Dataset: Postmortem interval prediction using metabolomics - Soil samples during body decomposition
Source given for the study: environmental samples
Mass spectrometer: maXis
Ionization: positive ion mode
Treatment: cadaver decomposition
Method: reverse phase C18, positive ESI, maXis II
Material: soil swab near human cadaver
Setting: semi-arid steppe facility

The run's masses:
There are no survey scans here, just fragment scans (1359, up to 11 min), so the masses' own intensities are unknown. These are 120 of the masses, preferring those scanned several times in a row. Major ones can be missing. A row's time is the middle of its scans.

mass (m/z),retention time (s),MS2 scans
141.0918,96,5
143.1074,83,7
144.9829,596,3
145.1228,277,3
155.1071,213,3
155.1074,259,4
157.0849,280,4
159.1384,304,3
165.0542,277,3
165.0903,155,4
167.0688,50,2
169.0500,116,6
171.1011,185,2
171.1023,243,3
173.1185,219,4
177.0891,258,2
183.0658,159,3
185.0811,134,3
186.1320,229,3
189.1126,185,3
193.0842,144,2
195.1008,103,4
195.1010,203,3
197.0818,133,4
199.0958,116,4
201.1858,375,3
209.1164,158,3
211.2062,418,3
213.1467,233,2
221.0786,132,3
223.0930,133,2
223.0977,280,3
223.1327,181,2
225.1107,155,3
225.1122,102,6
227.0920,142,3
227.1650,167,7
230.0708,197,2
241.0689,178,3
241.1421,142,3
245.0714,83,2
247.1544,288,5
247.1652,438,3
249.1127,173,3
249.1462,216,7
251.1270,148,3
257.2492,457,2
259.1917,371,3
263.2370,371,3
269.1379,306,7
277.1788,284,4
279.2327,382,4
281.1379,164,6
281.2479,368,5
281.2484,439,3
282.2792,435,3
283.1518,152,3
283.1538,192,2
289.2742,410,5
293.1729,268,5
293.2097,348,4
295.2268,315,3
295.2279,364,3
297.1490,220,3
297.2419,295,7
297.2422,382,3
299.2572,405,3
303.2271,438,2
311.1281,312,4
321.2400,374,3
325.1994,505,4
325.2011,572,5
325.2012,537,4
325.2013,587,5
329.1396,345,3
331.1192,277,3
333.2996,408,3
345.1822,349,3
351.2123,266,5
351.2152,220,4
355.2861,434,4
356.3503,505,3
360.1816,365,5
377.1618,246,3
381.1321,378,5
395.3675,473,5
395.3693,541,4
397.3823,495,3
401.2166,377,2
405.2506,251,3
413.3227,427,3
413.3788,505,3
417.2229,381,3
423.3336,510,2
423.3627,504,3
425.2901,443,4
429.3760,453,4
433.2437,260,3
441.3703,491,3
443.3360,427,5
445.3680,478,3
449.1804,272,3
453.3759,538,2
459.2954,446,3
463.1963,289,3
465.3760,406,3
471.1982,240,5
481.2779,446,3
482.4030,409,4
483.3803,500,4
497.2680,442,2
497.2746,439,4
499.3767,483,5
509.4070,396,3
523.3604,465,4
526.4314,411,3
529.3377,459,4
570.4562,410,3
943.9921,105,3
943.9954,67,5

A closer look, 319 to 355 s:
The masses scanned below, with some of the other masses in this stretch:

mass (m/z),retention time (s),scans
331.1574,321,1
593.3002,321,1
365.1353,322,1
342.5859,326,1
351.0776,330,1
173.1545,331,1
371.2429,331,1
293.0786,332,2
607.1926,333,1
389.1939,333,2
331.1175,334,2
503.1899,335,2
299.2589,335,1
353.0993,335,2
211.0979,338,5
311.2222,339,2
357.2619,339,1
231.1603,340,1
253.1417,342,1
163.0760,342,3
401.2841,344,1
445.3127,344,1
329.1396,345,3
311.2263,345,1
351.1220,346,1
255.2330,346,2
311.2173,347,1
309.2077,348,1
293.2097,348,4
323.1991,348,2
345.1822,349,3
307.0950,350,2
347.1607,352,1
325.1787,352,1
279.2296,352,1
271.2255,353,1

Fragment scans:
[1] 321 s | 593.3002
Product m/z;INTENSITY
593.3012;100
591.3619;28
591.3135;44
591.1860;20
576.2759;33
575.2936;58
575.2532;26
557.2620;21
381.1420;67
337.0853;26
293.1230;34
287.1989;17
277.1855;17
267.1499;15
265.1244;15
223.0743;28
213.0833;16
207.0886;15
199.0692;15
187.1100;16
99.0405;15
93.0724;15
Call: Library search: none. Formula: undetermined. Neutral losses: NH3 to 576.2759, H2O to 575.2936.

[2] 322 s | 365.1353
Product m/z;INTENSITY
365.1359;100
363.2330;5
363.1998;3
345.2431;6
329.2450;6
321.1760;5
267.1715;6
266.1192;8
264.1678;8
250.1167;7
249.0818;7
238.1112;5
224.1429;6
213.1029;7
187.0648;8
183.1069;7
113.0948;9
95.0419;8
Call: The ion is C20H22NaO5+. This ion alone may not settle the call.

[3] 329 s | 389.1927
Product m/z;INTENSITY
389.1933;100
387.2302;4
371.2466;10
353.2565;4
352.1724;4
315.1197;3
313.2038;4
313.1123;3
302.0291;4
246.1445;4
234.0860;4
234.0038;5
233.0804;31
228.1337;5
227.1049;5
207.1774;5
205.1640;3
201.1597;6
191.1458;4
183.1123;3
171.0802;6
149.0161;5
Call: Tentative composition C20H30NaO6+. Confidence 0.60.
Peaks:
- 171.0802 = C12H11O+
- 227.1049 = C13H16NaO2+
- 313.2038 = C17H29O5+ (loss of C3HNaO)
- 315.1197 = C16H20NaO5+ (loss of C4H10O)
- 389.1933 = precursor

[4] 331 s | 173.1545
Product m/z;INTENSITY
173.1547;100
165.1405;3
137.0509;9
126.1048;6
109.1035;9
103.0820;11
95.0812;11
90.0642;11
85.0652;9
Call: Tentative composition C10H21O2+. This scan alone may not settle the call.

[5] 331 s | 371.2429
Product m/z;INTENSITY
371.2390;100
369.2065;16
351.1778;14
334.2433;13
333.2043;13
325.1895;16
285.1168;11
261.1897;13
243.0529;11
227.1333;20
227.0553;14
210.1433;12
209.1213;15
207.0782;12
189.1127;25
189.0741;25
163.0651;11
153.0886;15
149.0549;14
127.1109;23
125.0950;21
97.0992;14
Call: Tentative composition C20H35O6+. This ion alone may not settle the call.

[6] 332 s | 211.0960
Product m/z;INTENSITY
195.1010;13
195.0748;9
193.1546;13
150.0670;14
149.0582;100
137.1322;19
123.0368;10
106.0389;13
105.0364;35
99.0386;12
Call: [M+H]+ of C11H14O4, probably 2-(2-Hydroxyethoxy)ethyl benzoate, O=C(OCCOCCO)c1ccccc1. Confidence 0.71. Class: Benzene and substituted derivatives. This scan alone may not settle the call.
Peaks:
- 149.0582 = C9H9O2+ (loss of C2H6O2)
Chance of each structure for C11H14O4 [M+H]+:
- 0.71 2-(2-Hydroxyethoxy)ethyl benzoate, O=C(OCCOCCO)c1ccccc1
- 0.29 other

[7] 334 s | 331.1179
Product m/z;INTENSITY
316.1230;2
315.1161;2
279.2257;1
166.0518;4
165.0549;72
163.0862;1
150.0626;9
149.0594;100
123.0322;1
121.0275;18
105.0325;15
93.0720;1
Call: Likely formula C18H18O6 ([M+H]+, ion C18H19O6+). Confidence 0.91. Class: Benzene and substituted derivatives. This scan alone may not settle the call.
Peaks:
- 105.0325 = C7H5O+
- 121.0275 = C7H5O2+
- 149.0594 = C9H9O2+
- 165.0549 = C9H9O3+
Chance of each structure for C18H18O6 [M+H]+:
- 0.07 O=C(OCCOCCOC(=O)c1ccc(O)cc1)c1ccccc1 (in silico)
- 0.04 O=C(OCCOCCOC(=O)c1ccccc1O)c1ccccc1 (in silico)
- 0.89 other

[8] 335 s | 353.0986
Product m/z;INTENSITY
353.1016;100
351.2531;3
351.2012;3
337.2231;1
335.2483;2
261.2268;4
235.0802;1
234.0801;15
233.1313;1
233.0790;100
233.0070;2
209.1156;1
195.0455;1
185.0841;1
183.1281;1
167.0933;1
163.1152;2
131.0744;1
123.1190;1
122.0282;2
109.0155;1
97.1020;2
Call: Elutes with scan 7, and together they fit one molecule, C18H18O6, as [M+H]+ there and [M+Na]+ here. So this ion is probably C18H18NaO6+.
Chance of each structure for C18H18O6 [M+Na]+:
- 0.19 O=C(OCCOCCOC(=O)c1ccccc1O)c1ccccc1 (in silico)
- 0.81 other

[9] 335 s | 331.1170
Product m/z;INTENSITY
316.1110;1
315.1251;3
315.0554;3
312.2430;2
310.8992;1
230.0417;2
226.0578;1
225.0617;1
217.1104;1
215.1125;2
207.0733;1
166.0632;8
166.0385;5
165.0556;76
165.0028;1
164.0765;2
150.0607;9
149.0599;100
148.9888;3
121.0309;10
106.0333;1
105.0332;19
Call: Likely formula C18H18O6 ([M+H]+, ion C18H19O6+). Confidence 0.92. Class: Benzene and substituted derivatives. This scan alone may not settle the call.
Peaks:
- 105.0332 = C7H5O+
- 149.0599 = C9H9O2+
- 165.0556 = C9H9O3+
Chance of each structure for C18H18O6 [M+H]+:
- 0.07 O=C(OCCOCCOC(=O)c1ccc(O)cc1)c1ccccc1 (in silico)
- 0.04 O=C(OCCOCCOC(=O)c1ccccc1O)c1ccccc1 (in silico)
- 0.89 other

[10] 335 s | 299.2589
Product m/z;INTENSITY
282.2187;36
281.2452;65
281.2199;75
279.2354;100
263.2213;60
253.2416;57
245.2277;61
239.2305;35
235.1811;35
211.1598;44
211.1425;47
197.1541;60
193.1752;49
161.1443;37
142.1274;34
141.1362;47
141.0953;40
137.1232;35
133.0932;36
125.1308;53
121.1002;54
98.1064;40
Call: Tentative composition C18H35O3+. This scan alone may not settle the call. Some main peaks are unassigned, so the spectrum may be mixed.

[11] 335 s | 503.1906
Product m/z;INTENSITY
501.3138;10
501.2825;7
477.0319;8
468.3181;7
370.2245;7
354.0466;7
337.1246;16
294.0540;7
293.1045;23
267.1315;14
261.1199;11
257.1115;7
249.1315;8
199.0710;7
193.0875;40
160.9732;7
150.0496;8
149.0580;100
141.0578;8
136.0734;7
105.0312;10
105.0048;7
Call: Likely formula C26H30O10 ([M+H]+, ion C26H31O10+). This scan alone may not settle the call. Confidence 0.92.
Peaks:
- 149.0580 = C9H9O2+
- 160.9732 = C4HO7+
- 193.0875 = C11H13O3+
- 249.1315 = C11H21O6+
- 293.1045 = C15H17O6+
Chance of each structure for C26H30O10 [M+H]+:
- 0.20 O=C(CCC(=O)OCCOCCOC(=O)c1ccccc1)OCCOCCOC(=O)c1ccccc1 (in silico)
- 0.80 other

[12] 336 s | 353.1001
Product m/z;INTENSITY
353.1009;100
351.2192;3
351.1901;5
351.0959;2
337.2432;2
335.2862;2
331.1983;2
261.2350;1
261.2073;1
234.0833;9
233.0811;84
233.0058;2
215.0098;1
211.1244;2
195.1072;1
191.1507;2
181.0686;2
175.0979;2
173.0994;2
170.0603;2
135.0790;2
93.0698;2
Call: Elutes with scan 7, and together they fit one molecule, C18H18O6, as [M+H]+ there and [M+Na]+ here. The ion is then C18H18NaO6+.
Chance of each structure for C18H18O6 [M+Na]+:
- 0.14 O=C(OCCOCCOC(=O)c1ccccc1O)c1ccccc1 (in silico)
- 0.86 other

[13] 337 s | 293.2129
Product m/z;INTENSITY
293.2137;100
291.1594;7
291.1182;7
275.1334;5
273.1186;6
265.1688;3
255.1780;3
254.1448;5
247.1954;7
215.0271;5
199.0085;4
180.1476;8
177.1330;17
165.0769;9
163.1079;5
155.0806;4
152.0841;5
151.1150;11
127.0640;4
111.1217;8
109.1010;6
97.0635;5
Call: Tentative composition C18H29O3+. This scan alone may not settle the call.

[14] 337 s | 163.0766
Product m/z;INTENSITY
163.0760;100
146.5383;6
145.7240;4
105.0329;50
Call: The ion is C10H11O2+. This scan alone may not settle the call. Confidence 0.94.
Peaks:
- 105.0329 = C7H5O+ (loss of C3H6O)
- 163.0760 = precursor
Chance of each structure for C10H10O2 [M+H]+:
- 0.23 Benzoylacetone, CC(=O)CC(=O)c1ccccc1
- 0.16 Allyl benzoate, C=CCOC(=O)c1ccccc1
- 0.61 other

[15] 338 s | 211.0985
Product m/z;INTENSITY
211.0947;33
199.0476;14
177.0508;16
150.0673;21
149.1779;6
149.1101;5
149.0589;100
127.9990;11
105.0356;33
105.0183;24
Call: [M+H]+ of C11H14O4, probably 2-(2-Hydroxyethoxy)ethyl benzoate, O=C(OCCOCCO)c1ccccc1. Confidence 0.75. Class: Benzene and substituted derivatives. This scan alone may not settle the call.
Peaks:
- 105.0183 = C3H5O4+
- 149.0589 = C9H9O2+ (loss of C2H6O2)
- 211.0947 = precursor
Chance of each structure for C11H14O4 [M+H]+:
- 0.75 2-(2-Hydroxyethoxy)ethyl benzoate, O=C(OCCOCCO)c1ccccc1
- 0.25 other

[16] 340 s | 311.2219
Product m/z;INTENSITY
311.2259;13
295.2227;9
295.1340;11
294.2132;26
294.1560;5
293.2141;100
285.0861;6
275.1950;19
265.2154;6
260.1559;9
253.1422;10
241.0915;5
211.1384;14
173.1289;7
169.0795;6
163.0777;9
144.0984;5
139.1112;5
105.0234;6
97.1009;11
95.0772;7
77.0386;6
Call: Likely formula C18H30O4 ([M+H]+, ion C18H31O4+). Confidence 0.82.
Peaks:
- 77.0386 = C6H5+
- 97.1009 = C7H13+
- 139.1112 = C9H15O+
- 253.1422 = C14H21O4+ (loss of C4H10)
- 265.2154 = C17H29O2+ (loss of CH2O2)
- 293.2141 = C18H29O3+ (loss of H2O)

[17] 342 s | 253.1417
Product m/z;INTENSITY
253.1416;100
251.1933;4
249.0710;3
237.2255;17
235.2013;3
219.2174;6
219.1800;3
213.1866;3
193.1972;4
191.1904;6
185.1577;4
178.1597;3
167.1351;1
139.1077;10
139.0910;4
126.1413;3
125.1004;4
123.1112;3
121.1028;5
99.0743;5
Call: The ion is C12H22NaO4+. This ion alone may not settle the call.

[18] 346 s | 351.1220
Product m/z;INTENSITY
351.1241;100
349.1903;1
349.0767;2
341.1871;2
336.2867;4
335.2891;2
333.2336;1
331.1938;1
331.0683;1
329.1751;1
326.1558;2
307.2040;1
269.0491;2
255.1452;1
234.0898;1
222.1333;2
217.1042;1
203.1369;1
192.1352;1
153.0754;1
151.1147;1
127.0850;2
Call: Tentative composition C19H20NaO5+. This ion alone may not settle the call.

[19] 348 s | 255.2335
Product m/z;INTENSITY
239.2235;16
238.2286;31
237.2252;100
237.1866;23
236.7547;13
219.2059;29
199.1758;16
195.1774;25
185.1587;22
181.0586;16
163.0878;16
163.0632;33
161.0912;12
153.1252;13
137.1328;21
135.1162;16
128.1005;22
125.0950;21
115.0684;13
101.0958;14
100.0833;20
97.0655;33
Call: Tentative composition C16H31O2+.

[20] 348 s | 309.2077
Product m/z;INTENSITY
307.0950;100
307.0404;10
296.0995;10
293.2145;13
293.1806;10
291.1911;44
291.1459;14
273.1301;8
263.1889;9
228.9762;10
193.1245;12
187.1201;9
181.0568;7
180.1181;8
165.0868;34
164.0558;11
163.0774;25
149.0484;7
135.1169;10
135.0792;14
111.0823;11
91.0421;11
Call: Tentative composition C18H29O4+. This scan alone may not settle the call. Some main peaks are unassigned, so the spectrum may be mixed.

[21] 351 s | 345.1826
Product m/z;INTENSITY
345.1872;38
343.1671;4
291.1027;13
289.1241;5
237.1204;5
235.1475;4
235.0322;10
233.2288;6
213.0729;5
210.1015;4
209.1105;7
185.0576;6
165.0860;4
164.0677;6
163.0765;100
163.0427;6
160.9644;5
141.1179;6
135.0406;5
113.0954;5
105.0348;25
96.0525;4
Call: Tentative composition C19H25N2O4+. This scan alone may not settle the call. Confidence 0.76.
Peaks:
- 105.0348 = C7H5O+
- 113.0954 = C7H13O+
- 135.0406 = C3H7N2O4+
- 163.0765 = C10H11O2+
- 235.1475 = C18H19+
- 237.1204 = C12H17N2O3+

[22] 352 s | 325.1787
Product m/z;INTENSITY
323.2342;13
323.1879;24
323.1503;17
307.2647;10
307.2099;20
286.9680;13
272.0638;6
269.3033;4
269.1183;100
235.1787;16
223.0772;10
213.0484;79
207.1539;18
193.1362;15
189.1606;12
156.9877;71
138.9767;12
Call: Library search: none. Formula: undetermined. Neutral losses: C4H8 to 269.1183, C5H8O4 to 193.1362.

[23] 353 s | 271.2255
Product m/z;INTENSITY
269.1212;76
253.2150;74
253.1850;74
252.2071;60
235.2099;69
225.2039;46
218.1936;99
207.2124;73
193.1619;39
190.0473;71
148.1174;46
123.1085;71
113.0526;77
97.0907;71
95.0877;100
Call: Tentative composition C16H31O3+. This scan alone may not settle the call.

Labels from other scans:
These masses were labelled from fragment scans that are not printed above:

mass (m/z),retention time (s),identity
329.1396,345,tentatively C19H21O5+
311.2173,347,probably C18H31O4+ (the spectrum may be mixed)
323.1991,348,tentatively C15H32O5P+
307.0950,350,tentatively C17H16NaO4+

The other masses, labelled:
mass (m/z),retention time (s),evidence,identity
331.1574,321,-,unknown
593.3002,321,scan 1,unknown
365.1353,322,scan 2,probably C20H22NaO5+
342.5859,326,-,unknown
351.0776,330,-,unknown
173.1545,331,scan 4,tentatively C10H21O2+
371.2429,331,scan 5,tentatively C20H35O6+
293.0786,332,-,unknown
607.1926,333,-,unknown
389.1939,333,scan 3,tentatively C20H30NaO6+
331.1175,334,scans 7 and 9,probably C18H18O6 [M+H]+
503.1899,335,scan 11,probably C26H30O10 [M+H]+
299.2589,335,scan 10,tentatively C18H35O3+ (the spectrum may be mixed)
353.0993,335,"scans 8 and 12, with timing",probably [M+Na]+ of the molecule that gives 331.1175 (C18H18O6)
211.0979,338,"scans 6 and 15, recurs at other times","likely 2-(2-Hydroxyethoxy)ethyl benzoate, C11H14O4 [M+H]+, usually a lab contaminant (perhaps background, or a peak's tail)"
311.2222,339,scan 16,probably C18H30O4 [M+H]+
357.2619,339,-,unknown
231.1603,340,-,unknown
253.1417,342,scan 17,probably C12H22NaO4+
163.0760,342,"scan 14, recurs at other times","probably C10H11O2+ (perhaps background, or a peak's tail)"
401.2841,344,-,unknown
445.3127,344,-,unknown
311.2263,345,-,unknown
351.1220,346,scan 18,tentatively C19H20NaO5+
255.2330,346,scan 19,tentatively C16H31O2+
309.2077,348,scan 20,tentatively C18H29O4+ (the spectrum may be mixed)
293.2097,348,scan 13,tentatively C18H29O3+
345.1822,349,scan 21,tentatively C19H25N2O4+
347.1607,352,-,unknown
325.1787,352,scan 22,unknown
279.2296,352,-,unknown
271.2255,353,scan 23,tentatively C16H31O3+

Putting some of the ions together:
- At 334 s, 2 masses probably come from one molecule, C18H18O6: 331.1175 [M+H]+ and 353.0993 [M+Na]+.